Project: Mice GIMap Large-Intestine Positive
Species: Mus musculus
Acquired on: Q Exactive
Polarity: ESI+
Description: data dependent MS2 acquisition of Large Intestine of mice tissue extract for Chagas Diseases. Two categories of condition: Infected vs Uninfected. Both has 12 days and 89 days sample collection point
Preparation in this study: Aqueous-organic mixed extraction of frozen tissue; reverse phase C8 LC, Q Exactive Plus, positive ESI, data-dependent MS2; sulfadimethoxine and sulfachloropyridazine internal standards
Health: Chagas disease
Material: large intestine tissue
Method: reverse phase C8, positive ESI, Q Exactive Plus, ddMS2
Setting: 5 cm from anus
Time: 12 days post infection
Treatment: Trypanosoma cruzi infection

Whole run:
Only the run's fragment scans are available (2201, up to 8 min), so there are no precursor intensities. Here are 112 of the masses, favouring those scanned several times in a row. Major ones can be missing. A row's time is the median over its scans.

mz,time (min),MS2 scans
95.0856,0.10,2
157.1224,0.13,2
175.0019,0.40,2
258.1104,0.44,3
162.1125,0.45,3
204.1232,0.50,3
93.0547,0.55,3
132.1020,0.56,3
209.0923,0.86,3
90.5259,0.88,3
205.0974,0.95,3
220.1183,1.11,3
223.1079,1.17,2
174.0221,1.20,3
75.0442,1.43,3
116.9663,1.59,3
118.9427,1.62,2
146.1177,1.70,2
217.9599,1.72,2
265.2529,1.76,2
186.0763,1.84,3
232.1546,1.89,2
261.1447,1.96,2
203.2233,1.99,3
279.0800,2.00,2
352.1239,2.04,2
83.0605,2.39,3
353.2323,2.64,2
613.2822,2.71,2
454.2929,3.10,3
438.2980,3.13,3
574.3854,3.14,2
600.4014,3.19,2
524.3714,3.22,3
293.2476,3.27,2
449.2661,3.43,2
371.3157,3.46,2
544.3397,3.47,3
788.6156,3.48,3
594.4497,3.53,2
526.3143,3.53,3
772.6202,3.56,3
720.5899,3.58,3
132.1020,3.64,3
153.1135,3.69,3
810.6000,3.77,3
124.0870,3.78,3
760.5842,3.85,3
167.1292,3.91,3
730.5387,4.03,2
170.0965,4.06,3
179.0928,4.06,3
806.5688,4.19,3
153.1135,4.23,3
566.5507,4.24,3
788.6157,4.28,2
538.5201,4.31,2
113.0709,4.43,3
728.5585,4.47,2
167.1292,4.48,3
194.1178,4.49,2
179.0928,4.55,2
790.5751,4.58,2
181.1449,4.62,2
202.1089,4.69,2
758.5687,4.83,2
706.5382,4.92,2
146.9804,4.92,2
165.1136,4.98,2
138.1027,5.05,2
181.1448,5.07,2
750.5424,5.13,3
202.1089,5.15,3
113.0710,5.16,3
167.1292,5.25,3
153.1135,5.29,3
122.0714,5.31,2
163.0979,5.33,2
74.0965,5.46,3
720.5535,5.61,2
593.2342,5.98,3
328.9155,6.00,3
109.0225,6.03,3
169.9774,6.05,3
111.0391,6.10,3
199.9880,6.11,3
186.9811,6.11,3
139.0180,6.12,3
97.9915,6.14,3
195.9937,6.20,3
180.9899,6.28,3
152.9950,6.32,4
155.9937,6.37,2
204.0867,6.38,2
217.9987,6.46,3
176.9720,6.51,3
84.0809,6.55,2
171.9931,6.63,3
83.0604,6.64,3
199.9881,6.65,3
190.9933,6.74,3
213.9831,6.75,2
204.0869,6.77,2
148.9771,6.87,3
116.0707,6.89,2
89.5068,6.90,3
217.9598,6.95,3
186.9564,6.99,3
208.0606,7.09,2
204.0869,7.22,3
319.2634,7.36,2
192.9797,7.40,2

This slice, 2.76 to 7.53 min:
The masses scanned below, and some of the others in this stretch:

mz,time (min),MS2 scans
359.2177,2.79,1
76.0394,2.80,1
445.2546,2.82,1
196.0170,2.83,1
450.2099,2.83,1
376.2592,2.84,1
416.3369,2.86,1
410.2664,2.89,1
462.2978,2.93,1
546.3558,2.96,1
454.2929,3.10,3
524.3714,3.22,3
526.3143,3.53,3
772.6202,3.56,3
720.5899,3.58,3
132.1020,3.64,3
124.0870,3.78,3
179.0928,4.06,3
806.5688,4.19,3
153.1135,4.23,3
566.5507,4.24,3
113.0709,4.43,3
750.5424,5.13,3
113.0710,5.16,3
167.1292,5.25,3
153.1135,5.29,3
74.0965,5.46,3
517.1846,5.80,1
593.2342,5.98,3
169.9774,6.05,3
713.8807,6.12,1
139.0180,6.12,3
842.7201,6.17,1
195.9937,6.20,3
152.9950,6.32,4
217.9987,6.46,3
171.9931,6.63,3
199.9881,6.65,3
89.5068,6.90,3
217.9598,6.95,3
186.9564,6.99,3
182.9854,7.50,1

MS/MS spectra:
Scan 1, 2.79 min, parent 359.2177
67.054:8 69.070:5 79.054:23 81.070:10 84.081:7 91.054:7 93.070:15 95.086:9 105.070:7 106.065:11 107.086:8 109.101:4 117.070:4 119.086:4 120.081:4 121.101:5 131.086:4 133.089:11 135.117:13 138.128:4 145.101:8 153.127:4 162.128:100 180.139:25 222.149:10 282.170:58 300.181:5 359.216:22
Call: Assigned product ions: 282.170 C15H24NO4+, 180.139 C11H18NO+, 162.128 C11H16N+, 135.117 C10H15+, 93.070 C7H9+, 79.054 C6H7+. C17H31N2O6+; most likely C17H27NO6 as [M+NH4]+. No structure assigned. Estimated probability 0.74.

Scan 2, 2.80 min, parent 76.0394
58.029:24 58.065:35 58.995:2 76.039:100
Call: Ion formula C2H6NO2+; adduct and structure open. Possibly formed in the source.

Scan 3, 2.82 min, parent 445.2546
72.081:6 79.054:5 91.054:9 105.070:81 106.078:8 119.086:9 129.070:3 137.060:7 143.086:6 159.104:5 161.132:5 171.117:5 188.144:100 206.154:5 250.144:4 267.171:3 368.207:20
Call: Candidate ion formulas, none certain: C21H37N2O8+, score 0.59. Assuming C21H37N2O8+: peaks explained: 368.207 C19H30NO6+, 188.144 C13H18N+, 105.070 C8H9+.

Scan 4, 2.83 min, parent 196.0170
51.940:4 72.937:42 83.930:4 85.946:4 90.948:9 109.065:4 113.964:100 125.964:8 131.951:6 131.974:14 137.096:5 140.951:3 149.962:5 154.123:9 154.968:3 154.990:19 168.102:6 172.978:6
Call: Likely inorganic or metal-containing ion. Estimated probability 0.80.

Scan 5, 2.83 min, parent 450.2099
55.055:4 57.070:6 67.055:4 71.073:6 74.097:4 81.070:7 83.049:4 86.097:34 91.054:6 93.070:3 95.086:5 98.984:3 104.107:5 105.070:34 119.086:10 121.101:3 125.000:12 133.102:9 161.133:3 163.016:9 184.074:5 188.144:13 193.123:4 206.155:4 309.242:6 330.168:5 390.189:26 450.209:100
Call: Candidate ion formulas, none certain: C21H33NNaO8+, score 0.26. Precursor loses C2H4O2 to 390.189. By mass alone: 133.102 C10H13+, 119.086 C9H11+, 105.070 C8H9+, 86.097 C5H12N+, 81.070 C6H9+.

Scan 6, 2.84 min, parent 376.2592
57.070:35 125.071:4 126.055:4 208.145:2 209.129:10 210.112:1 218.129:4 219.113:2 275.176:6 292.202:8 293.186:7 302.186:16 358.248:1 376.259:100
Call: Fragment formulas: 302.186 C17H24N3O2+, 293.186 C16H25N2O3+, 292.202 C16H26N3O2+, 275.176 C16H23N2O2+, 209.129 C11H17N2O2+, 57.070 C4H9+. Ion formula C21H34N3O3+; adduct and structure open. Estimated probability 0.97. Class: Benzene and substituted derivatives.

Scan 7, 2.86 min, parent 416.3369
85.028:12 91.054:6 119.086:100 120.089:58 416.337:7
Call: Best ion formula, uncertain: C23H46NO5+. This ion alone may not settle the call. Estimated probability 0.58.

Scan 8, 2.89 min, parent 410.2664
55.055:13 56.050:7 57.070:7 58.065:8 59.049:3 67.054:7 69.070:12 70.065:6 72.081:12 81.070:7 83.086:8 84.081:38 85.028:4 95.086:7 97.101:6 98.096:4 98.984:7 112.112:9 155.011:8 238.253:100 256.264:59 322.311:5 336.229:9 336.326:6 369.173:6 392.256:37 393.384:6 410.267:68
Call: Probably LPE O-14:1, C19H40NO6P, as [M+H]+. Estimated probability 0.89.

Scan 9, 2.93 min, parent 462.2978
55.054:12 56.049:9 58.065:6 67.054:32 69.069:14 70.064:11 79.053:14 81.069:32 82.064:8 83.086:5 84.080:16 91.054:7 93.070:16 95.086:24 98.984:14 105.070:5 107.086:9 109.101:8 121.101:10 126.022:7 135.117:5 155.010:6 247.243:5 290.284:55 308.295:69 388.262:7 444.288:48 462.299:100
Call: Assigned ions: 308.295 C20H38NO+, 290.284 C20H36N+. Probably LPE O-18:3, C23H44NO6P, as [M+H]+. Estimated probability 0.84.

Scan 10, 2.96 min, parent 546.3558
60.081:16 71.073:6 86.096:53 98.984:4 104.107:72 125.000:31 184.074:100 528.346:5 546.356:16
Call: Ion formula C26H54NNaO7P+; adduct and structure open. Estimated probability 0.92. Class: Glycerophospholipids. This ion alone may not settle the call.

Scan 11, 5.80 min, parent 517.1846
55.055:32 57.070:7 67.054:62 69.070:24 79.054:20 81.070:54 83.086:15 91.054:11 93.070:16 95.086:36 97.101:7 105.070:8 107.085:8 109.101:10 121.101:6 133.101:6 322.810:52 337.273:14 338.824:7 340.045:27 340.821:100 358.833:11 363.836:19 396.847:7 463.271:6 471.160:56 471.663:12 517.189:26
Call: By mass alone: 95.086 C7H11+, 81.070 C6H9+, 69.070 C5H9+, 67.054 C5H7+, 55.055 C4H7+.

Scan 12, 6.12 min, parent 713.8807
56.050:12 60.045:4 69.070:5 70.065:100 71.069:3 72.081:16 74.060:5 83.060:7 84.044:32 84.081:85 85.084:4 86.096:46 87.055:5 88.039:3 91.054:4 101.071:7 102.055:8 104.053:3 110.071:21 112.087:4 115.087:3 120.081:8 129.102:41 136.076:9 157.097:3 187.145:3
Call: By mass alone: 129.102 C6H13N2O+, 86.096 C5H12N+, 84.081 C5H10N+, 84.044 C4H6NO+, 70.065 C4H8N+.

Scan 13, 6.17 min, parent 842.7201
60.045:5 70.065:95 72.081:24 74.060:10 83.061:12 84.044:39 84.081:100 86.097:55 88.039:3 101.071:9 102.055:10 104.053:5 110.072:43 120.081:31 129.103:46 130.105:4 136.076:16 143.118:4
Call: By mass alone: 129.103 C6H13N2O+, 110.072 C5H8N3+, 86.097 C5H12N+, 84.081 C5H10N+, 70.065 C4H8N+.

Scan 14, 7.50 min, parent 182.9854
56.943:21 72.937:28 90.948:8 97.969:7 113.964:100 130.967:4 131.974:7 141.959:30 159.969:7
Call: Likely inorganic or metal-containing ion. Estimated probability 0.80.

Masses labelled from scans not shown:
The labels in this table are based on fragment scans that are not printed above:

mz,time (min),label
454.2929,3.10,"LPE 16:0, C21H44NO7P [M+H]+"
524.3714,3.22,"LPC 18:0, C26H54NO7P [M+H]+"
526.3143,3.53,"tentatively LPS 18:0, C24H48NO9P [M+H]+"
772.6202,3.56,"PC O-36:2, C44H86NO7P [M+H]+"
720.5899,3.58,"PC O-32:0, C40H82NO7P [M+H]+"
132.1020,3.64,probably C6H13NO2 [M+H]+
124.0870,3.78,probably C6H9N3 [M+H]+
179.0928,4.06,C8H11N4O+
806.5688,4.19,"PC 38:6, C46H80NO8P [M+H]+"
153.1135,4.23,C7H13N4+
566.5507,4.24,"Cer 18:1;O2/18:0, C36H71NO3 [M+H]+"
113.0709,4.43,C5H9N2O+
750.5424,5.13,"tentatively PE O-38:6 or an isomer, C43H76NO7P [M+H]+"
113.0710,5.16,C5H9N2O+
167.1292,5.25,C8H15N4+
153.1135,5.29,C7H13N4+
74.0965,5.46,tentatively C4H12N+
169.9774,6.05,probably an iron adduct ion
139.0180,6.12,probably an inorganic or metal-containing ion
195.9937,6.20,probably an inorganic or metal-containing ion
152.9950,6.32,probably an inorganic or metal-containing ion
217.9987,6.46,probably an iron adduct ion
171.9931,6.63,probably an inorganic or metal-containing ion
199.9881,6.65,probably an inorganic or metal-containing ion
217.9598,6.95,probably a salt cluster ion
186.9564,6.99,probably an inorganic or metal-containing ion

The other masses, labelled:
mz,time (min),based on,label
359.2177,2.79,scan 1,probably C17H27NO6 [M+NH4]+
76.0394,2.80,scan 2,probably C2H6NO2+
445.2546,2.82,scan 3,unknown
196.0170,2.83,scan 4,probably an inorganic or metal-containing ion
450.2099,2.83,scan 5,unknown
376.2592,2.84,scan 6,C21H34N3O3+
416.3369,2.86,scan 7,tentatively C23H46NO5+
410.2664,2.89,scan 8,"likely LPE O-14:1, C19H40NO6P [M+H]+"
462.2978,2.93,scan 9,"likely LPE O-18:3, C23H44NO6P [M+H]+"
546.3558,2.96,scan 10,probably C26H54NNaO7P+
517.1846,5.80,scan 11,unknown
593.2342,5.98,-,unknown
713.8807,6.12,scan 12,unknown
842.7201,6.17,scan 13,unknown
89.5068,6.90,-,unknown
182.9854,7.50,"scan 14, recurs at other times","probably an inorganic or metal-containing ion (perhaps background, or a peak's tail)"